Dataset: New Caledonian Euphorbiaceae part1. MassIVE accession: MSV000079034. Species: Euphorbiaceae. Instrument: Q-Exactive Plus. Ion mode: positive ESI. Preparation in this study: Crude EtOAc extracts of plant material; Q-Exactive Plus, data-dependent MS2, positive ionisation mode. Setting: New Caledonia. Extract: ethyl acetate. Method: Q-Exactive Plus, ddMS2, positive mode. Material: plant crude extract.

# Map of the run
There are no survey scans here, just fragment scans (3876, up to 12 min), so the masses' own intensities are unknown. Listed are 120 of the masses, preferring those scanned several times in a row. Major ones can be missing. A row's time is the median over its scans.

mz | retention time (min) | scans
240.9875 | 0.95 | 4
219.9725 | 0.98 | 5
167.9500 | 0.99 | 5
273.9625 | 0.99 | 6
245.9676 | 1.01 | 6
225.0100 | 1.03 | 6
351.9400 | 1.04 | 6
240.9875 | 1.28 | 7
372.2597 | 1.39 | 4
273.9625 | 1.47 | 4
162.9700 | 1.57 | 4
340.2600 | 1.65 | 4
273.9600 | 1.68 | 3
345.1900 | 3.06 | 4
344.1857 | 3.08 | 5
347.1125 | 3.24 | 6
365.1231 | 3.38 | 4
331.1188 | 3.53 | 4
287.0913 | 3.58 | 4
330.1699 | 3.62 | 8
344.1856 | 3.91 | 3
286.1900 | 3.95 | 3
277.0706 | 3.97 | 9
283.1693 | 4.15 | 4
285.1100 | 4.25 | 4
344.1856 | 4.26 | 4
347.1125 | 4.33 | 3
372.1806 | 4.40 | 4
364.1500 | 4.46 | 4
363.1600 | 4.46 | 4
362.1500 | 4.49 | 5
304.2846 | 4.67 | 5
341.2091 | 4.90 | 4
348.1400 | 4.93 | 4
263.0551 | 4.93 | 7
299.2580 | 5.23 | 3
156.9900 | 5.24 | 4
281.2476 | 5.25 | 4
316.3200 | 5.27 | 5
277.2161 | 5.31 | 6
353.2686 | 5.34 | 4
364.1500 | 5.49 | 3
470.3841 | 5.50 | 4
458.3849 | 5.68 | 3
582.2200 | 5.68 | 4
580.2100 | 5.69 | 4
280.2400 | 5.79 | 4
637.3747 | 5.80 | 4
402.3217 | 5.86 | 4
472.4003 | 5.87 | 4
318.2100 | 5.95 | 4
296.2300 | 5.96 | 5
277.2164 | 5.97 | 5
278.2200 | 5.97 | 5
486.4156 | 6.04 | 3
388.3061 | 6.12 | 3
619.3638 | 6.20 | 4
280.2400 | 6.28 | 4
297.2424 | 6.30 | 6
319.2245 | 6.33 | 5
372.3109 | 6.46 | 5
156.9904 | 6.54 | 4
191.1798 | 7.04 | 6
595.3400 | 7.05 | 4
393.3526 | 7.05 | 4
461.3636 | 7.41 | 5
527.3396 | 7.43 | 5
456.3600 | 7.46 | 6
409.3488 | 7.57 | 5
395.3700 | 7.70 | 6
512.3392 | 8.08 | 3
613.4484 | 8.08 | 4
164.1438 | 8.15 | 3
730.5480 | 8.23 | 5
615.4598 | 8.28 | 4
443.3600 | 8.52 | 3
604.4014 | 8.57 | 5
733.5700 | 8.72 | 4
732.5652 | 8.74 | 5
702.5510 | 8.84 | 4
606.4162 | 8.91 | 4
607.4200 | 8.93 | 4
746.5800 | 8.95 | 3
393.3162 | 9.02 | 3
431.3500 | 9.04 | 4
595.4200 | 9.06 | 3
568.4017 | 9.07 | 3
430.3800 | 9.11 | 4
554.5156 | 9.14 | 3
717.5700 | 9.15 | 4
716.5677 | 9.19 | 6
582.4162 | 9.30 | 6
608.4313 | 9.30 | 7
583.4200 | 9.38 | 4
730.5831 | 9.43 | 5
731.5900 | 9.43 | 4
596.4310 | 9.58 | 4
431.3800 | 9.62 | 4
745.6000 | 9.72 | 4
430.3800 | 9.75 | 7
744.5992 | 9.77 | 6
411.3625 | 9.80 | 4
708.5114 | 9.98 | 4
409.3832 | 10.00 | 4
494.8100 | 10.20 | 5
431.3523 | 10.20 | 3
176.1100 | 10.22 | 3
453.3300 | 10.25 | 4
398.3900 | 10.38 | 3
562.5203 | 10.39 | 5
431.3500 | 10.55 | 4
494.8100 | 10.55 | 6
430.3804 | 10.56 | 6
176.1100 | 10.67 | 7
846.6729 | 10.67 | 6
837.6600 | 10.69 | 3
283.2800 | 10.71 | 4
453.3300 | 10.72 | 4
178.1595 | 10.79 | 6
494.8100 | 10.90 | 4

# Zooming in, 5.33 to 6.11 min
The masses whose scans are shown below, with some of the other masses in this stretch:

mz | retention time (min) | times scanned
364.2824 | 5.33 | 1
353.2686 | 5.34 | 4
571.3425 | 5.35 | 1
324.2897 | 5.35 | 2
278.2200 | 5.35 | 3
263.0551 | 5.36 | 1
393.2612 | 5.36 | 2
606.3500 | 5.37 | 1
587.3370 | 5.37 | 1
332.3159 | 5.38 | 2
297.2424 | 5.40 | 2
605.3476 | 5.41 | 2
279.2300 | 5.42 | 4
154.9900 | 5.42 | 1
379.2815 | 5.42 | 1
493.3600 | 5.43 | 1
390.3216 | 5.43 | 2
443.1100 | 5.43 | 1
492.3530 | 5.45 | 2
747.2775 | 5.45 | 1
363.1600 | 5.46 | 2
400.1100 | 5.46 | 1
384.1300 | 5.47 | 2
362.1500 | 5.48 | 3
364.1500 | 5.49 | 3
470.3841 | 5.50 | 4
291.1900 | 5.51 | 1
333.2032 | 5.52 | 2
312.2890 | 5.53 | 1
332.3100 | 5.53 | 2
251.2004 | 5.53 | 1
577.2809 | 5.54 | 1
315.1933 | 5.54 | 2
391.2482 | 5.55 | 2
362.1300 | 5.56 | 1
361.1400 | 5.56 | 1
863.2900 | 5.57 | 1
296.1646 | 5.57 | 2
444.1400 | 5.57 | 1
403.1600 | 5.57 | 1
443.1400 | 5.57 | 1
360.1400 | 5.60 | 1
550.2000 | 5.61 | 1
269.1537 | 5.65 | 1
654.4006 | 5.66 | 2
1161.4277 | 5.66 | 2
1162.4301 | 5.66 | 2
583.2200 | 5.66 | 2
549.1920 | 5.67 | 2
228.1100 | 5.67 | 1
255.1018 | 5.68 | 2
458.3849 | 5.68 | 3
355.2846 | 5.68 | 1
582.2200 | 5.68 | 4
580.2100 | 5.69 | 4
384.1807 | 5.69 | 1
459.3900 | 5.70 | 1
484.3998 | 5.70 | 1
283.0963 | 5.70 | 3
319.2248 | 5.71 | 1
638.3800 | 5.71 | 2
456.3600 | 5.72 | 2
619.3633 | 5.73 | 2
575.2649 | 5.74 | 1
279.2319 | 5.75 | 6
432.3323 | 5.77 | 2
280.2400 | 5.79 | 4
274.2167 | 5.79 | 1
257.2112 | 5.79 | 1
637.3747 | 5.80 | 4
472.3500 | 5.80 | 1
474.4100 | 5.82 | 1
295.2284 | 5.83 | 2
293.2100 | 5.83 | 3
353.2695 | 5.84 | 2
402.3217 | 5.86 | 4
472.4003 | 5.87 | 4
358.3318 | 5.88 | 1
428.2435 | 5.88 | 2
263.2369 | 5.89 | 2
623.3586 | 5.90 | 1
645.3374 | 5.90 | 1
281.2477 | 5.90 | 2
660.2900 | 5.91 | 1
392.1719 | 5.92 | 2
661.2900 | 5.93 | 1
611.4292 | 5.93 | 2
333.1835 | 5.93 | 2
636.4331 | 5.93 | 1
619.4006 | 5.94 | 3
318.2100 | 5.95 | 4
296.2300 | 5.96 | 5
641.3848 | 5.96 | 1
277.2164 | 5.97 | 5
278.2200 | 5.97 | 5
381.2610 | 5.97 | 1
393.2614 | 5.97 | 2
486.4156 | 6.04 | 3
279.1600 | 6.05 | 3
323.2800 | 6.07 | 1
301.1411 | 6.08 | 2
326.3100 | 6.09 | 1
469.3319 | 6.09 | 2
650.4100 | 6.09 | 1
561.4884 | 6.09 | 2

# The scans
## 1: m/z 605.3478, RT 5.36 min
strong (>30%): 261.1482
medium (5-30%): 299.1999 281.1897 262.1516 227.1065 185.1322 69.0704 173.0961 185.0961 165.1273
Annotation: Fragments with one fitting formula: 69.0704 C5H9+.

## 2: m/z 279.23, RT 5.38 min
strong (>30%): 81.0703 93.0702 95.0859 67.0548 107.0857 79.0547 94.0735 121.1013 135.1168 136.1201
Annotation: Fragments with one fitting formula: 135.1168 C10H15+, 79.0547 C6H7+, 67.0548 C5H7+.

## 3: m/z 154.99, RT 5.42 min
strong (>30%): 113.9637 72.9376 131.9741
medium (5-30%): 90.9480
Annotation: Reads as inorganic or metal-containing ion.

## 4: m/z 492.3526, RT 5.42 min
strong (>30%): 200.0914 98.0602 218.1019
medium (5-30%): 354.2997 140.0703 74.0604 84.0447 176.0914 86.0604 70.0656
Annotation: Fragments with one fitting formula: 98.0602 C5H8NO+, 86.0604 C4H8NO+, 84.0447 C4H6NO+, 74.0604 C3H8NO+, 70.0656 C4H8N+.

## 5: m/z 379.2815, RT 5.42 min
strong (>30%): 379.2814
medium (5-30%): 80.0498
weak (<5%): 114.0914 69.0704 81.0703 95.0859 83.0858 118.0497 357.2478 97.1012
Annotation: Fragments with one fitting formula: 81.0703 C6H9+, 80.0498 C5H6N+, 69.0704 C5H9+.

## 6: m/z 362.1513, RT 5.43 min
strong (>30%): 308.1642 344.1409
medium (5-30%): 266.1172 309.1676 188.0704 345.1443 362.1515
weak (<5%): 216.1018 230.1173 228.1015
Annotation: [M+H]+ of C20H24ClNO3. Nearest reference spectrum Chloroaustralasine A, Cn1c(=O)c2c(c3ccccc31)OC(C)(C)C1CCC(C)(O)C(Cl)C21; the fit is partial, so an isomer is as likely. The spectrum does not separate it from Isochloroaustralasine A (Cn1c2c(c(=O)c3ccccc31)C1C(Cl)C(C)(O)CCC1C(C)(C)O2). Class: Organoheterocyclic compounds / Quinolines and derivatives.
Annotated peaks: m/z 188.0704 C11H10NO2+; m/z 216.1018 C13H14NO2+; m/z 228.1015 C14H14NO2+; m/z 230.1173 C14H16NO2+; m/z 266.1172 C17H16NO2+; m/z 308.1642 C20H22NO2+; m/z 344.1409 C20H23ClNO2+ loss of H2O; m/z 362.1515 C20H25ClNO3+ (precursor)

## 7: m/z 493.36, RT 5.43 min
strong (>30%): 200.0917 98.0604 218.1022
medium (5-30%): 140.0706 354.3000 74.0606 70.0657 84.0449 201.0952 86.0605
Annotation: Fragments with one fitting formula: 98.0604 C5H8NO+, 86.0605 C4H8NO+, 84.0449 C4H6NO+, 74.0606 C3H8NO+, 70.0657 C4H8N+.

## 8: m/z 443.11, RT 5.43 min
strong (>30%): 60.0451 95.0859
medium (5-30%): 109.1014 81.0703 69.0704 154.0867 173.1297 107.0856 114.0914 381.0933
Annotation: Fragments with one fitting formula: 154.0867 C8H12NO2+, 109.1014 C8H13+, 107.0856 C8H11+, 95.0859 C7H11+, 81.0703 C6H9+, 69.0704 C5H9+, 60.0451 C2H6NO+.

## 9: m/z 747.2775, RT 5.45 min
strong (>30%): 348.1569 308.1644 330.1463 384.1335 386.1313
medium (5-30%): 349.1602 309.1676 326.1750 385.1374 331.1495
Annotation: Unknown.

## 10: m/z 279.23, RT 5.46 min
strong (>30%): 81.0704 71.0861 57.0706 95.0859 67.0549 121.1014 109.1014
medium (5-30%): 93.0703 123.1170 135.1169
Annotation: Fragments with one fitting formula: 135.1169 C10H15+, 71.0861 C5H11+, 67.0549 C5H7+, 57.0706 C4H9+.

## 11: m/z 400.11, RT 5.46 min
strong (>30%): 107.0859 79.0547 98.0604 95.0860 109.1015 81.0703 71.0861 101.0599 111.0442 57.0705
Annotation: Fragments with one fitting formula: 111.0442 C6H7O2+, 109.1015 C8H13+, 107.0859 C8H11+, 101.0599 C5H9O2+, 98.0604 C5H8NO+, 95.0860 C7H11+, 81.0703 C6H9+, 79.0547 C6H7+, 71.0861 C5H11+, 57.0705 C4H9+.

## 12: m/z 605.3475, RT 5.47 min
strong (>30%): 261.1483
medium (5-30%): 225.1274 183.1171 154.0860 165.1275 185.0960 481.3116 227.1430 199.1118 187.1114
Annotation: Not annotated.

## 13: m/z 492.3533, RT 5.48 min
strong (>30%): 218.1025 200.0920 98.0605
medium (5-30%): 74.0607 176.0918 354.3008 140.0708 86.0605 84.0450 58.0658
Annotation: Fragments with one fitting formula: 98.0605 C5H8NO+, 86.0605 C4H8NO+, 84.0450 C4H6NO+, 74.0607 C3H8NO+, 58.0658 C3H8N+.

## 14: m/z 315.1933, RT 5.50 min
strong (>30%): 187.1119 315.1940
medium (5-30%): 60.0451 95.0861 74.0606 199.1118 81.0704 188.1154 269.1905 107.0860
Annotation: Fragments with one fitting formula: 107.0860 C8H11+, 95.0861 C7H11+, 81.0704 C6H9+, 74.0606 C3H8NO+, 60.0451 C2H6NO+.

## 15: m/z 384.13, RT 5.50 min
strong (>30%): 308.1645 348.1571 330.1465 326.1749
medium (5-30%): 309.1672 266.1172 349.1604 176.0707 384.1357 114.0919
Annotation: Fragments with one fitting formula: 114.0919 C6H12NO+.

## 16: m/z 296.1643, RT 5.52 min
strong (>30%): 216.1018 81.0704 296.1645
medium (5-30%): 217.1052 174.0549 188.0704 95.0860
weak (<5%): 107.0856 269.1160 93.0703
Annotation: Fragments with one fitting formula: 95.0860 C7H11+, 81.0704 C6H9+.

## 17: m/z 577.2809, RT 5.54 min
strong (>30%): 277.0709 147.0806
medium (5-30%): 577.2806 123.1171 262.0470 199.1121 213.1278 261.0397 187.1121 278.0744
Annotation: Fragments with one fitting formula: 123.1171 C9H15+.

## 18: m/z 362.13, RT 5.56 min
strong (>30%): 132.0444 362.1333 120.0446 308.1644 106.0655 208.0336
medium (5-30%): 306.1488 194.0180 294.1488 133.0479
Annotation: Fragments with one fitting formula: 106.0655 C7H8N+.

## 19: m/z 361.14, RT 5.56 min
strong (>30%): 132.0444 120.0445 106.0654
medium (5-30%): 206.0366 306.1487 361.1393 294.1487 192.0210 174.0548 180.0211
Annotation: Tentative composition C20H23ClNO3+. The selected precursor is its M+1 isotope peak.

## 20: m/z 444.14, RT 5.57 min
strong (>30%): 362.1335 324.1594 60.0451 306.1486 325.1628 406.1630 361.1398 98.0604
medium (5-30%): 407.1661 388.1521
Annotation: Fragments with one fitting formula: 98.0604 C5H8NO+, 60.0451 C2H6NO+.

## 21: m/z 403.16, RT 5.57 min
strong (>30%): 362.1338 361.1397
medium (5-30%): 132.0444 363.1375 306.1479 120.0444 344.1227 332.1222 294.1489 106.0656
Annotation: Fragments with one fitting formula: 106.0656 C7H8N+.

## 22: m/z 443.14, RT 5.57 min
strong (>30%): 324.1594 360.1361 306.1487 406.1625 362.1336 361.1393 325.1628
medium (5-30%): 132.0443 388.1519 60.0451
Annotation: Fragments with one fitting formula: 60.0451 C2H6NO+.

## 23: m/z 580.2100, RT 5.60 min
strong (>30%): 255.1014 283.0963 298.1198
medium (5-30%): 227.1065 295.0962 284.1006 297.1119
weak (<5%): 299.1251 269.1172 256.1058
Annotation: No annotation.

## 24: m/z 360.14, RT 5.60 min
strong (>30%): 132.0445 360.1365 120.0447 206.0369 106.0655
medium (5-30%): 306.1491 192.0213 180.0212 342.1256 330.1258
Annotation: Fragments with one fitting formula: 106.0655 C7H8N+.

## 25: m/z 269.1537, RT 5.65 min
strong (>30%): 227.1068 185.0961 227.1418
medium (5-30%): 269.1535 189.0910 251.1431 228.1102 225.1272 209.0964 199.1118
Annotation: Not annotated.

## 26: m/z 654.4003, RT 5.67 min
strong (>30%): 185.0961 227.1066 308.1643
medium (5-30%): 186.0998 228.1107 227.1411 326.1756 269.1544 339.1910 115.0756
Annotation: Fragments with one fitting formula: 115.0756 C6H11O2+.

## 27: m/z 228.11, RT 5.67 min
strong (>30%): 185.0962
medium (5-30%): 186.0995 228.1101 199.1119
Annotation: C15H15O2+; most likely C15H14O2 as [M+H]+. No structure assigned. The selected precursor is its M+1 isotope peak.

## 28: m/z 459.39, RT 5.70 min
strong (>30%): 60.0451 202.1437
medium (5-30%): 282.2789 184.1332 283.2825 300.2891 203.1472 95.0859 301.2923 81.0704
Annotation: Fragments with one fitting formula: 95.0859 C7H11+, 81.0704 C6H9+, 60.0451 C2H6NO+.

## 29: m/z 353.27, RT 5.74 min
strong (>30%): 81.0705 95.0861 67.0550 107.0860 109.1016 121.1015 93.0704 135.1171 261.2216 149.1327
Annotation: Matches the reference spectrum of MG 18:3: C21H36O4, ion [M+H]+. Belongs to monoacylglycerol.
Annotated peaks: m/z 67.0550 C5H7+; m/z 81.0705 C6H9+; m/z 93.0704 C7H9+; m/z 95.0861 C7H11+; m/z 107.0860 C8H11+; m/z 109.1016 C8H13+; m/z 135.1171 C10H15+; m/z 149.1327 C11H17+; m/z 261.2216 C18H29O+ loss of C3H8O3

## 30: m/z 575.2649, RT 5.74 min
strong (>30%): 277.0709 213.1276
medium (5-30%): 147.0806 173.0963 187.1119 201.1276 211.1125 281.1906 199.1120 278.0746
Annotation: No annotation.

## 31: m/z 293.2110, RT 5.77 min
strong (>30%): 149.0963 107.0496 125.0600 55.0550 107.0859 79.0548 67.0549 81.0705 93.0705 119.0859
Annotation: C18H30O4, seen as [M+H-H2O]+: FA 18:3;O2. Belongs to fatty acid.
Annotated peaks: m/z 55.0550 C4H7+; m/z 67.0549 C5H7+; m/z 79.0548 C6H7+; m/z 81.0705 C6H9+; m/z 93.0705 C7H9+; m/z 107.0496 C7H7O+; m/z 107.0859 C8H11+; m/z 119.0859 C9H11+; m/z 149.0963 C10H13O+

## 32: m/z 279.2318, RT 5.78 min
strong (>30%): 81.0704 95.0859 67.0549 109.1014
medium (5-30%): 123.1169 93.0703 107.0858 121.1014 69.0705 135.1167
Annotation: C18H32O3, seen as [M+H-H2O]+: FA 18:2;O. Class: fatty acid.
Annotated peaks: m/z 67.0549 C5H7+; m/z 69.0705 C5H9+; m/z 81.0704 C6H9+; m/z 93.0703 C7H9+; m/z 95.0859 C7H11+; m/z 107.0858 C8H11+; m/z 109.1014 C8H13+; m/z 123.1169 C9H15+; m/z 135.1167 C10H15+

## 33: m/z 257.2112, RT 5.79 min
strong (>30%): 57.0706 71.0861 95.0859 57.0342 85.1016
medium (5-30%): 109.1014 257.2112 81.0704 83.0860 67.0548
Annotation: Lipid MG 12:0 (C15H30O4, [M+H-H2O]+), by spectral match. Class: monoacylglycerol.
Annotated peaks: m/z 57.0342 C3H5O+; m/z 57.0706 C4H9+; m/z 67.0548 C5H7+; m/z 71.0861 C5H11+; m/z 81.0704 C6H9+; m/z 83.0860 C6H11+; m/z 85.1016 C6H13+; m/z 95.0859 C7H11+; m/z 109.1014 C8H13+; m/z 257.2112 C15H29O3+ (precursor)

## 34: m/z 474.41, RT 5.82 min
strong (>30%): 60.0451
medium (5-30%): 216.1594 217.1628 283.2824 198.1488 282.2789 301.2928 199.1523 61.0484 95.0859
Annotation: Fragments with one fitting formula: 95.0859 C7H11+, 60.0451 C2H6NO+.

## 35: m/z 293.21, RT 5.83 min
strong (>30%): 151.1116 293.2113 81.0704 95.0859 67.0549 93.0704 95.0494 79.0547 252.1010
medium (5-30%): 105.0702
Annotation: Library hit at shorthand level: FA 18:3;O2 | C18H30O4 | [M+H-H2O]+. Class: fatty acid.
Annotated peaks: m/z 67.0549 C5H7+; m/z 79.0547 C6H7+; m/z 81.0704 C6H9+; m/z 93.0704 C7H9+; m/z 95.0494 C6H7O+; m/z 95.0859 C7H11+; m/z 105.0702 C8H9+; m/z 151.1116 C10H15O+; m/z 293.2113 C18H29O3+ (precursor)

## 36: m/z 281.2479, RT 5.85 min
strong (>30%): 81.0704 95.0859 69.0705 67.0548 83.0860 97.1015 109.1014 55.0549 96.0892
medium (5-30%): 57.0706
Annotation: Level 3: C18H32O2 | [M+H]+ | FA 18:2 or isomer. Belongs to fatty acid.
Annotated peaks: m/z 55.0549 C4H7+; m/z 57.0706 C4H9+; m/z 67.0548 C5H7+; m/z 69.0705 C5H9+; m/z 81.0704 C6H9+; m/z 83.0860 C6H11+; m/z 95.0859 C7H11+; m/z 97.1015 C7H13+; m/z 109.1014 C8H13+

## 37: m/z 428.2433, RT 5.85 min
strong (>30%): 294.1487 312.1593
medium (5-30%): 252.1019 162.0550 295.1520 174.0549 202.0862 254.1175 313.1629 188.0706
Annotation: Unassigned.

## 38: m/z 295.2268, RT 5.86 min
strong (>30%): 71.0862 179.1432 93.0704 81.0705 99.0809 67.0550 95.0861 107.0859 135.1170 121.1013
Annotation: [M+H]+ of FA 18:3;O, C18H30O3; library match, given at the level the spectrum supports. Belongs to fatty acid.
Annotated peaks: m/z 67.0550 C5H7+; m/z 71.0862 C5H11+; m/z 81.0705 C6H9+; m/z 93.0704 C7H9+; m/z 95.0861 C7H11+; m/z 99.0809 C6H11O+; m/z 107.0859 C8H11+; m/z 135.1170 C10H15+; m/z 179.1432 C12H19O+

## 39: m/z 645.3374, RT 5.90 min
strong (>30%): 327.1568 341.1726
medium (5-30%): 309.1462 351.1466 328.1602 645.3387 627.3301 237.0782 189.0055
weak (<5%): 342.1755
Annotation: Unassigned.

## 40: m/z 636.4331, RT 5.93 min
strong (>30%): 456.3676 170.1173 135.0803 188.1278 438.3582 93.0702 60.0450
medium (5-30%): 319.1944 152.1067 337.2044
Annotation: Fragments with one fitting formula: 93.0702 C7H9+, 60.0450 C2H6NO+.

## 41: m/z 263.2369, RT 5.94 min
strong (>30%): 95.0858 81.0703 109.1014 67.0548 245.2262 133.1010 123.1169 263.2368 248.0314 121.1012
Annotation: Comes out with scan 36, and together they fit one molecule, C18H32O2, as [M+H]+ there and [M+H-H2O]+ here. From this scan alone: [M+H]+, C18H30O, c1(C(C)(C)C)cc(C(C)(C)C)c(O)c(C(C)(C)C)c1, 2,4,6-Tri-tert-butylphenol [level 2]. Belongs to Benzenoids / Benzene and substituted derivatives.
Annotated peaks: m/z 67.0548 C5H7+; m/z 81.0703 C6H9+; m/z 95.0858 C7H11+; m/z 109.1014 C8H13+; m/z 123.1169 C9H15+; m/z 133.1010 C10H13+; m/z 245.2262 C18H29+ loss of H2O; m/z 263.2368 C18H31O+ (precursor)

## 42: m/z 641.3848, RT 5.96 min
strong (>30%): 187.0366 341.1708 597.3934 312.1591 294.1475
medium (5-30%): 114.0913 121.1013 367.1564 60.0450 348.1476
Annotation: Fragments with one fitting formula: 60.0450 C2H6NO+.

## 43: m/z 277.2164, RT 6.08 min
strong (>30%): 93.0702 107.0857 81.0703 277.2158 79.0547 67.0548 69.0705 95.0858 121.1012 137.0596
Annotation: Lipid FA 18:4 (C18H28O2, [M+H]+), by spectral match. Compound class: fatty acid.
Annotated peaks: m/z 67.0548 C5H7+; m/z 69.0705 C5H9+; m/z 79.0547 C6H7+; m/z 81.0703 C6H9+; m/z 93.0702 C7H9+; m/z 95.0858 C7H11+; m/z 107.0857 C8H11+; m/z 277.2158 C18H29O2+ (precursor)

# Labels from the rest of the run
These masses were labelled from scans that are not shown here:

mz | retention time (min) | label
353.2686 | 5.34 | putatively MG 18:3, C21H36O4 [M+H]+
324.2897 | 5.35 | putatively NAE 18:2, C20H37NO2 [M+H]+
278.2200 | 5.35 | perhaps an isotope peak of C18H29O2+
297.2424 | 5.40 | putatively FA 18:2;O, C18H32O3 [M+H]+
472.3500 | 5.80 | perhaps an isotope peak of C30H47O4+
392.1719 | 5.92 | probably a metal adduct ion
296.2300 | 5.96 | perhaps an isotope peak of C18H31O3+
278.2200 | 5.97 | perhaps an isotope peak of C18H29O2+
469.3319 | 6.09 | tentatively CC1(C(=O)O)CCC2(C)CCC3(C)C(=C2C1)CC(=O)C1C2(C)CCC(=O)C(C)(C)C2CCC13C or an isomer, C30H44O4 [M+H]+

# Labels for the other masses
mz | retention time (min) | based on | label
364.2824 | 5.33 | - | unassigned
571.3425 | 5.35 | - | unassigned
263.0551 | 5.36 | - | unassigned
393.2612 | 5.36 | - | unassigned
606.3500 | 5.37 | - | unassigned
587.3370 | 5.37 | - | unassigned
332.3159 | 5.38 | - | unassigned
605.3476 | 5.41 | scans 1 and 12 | unassigned
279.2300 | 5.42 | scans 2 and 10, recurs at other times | unassigned (perhaps background, or a peak's tail)
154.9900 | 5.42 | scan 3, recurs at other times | probably an inorganic or metal-containing ion (perhaps background, or a peak's tail)
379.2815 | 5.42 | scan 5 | unassigned
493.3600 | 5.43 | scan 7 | unassigned
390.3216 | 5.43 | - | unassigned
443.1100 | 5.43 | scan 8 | unassigned
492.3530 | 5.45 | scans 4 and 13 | unassigned
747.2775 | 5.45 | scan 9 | unassigned
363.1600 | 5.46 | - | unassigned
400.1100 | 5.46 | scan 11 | unassigned
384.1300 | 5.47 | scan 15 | unassigned
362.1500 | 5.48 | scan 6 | tentatively Chloroaustralasine A or an isomer, C20H24ClNO3 [M+H]+
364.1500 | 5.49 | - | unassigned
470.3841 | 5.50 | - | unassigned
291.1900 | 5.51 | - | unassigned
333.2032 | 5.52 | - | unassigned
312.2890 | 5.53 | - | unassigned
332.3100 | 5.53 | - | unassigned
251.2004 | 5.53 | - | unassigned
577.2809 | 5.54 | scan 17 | unassigned
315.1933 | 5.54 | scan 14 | unassigned
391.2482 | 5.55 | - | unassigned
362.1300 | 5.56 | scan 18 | unassigned
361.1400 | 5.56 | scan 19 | perhaps an isotope peak of C20H23ClNO3+
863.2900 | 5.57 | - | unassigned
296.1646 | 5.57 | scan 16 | unassigned
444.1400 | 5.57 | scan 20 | unassigned
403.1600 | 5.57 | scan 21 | unassigned
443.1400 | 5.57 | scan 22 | unassigned
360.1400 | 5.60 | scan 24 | unassigned
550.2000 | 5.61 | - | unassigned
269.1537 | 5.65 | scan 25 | unassigned
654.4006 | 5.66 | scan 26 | unassigned
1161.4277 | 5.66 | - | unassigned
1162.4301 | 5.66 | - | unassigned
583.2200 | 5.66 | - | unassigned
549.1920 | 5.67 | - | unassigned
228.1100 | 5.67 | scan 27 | perhaps an isotope peak of C15H15O2+
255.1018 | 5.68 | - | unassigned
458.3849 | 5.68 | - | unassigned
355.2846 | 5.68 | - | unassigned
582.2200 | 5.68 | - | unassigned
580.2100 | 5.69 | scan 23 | unassigned
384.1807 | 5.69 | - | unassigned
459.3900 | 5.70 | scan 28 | unassigned
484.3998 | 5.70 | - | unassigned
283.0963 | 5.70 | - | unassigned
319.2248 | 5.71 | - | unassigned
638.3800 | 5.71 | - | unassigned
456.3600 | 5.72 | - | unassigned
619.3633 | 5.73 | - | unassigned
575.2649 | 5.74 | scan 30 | unassigned
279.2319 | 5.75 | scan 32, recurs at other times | putatively FA 18:2;O, C18H32O3 [M+H-H2O]+ (perhaps background, or a peak's tail)
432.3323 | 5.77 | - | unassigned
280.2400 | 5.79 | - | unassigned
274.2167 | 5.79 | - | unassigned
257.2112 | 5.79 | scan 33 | putatively MG 12:0, C15H30O4 [M+H-H2O]+
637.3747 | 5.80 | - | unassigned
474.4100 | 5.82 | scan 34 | unassigned
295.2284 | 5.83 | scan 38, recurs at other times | putatively FA 18:3;O, C18H30O3 [M+H]+ (perhaps background, or a peak's tail)
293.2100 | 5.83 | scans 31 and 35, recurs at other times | putatively FA 18:3;O2, C18H30O4 [M+H-H2O]+ (perhaps background, or a peak's tail)
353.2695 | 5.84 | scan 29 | putatively MG 18:3, C21H36O4 [M+H]+
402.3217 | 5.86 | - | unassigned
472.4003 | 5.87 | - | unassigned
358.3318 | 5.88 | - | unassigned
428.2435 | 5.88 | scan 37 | unassigned
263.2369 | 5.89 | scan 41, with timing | putatively 2,4,6-Tri-tert-butylphenol, C18H30O [M+H]+, usually a lab contaminant, though it may just be [M+H-H2O]+ of the molecule that gives 281.2477 (tentatively FA 18:2 or an isomer)
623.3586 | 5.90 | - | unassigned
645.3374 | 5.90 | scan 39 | unassigned
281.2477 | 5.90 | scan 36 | tentatively FA 18:2 or an isomer, C18H32O2 [M+H]+
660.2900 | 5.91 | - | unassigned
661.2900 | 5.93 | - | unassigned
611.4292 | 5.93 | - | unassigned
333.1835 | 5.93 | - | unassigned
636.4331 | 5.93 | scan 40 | unassigned
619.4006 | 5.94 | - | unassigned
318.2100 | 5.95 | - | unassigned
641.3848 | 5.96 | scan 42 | unassigned
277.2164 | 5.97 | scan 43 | putatively FA 18:4, C18H28O2 [M+H]+
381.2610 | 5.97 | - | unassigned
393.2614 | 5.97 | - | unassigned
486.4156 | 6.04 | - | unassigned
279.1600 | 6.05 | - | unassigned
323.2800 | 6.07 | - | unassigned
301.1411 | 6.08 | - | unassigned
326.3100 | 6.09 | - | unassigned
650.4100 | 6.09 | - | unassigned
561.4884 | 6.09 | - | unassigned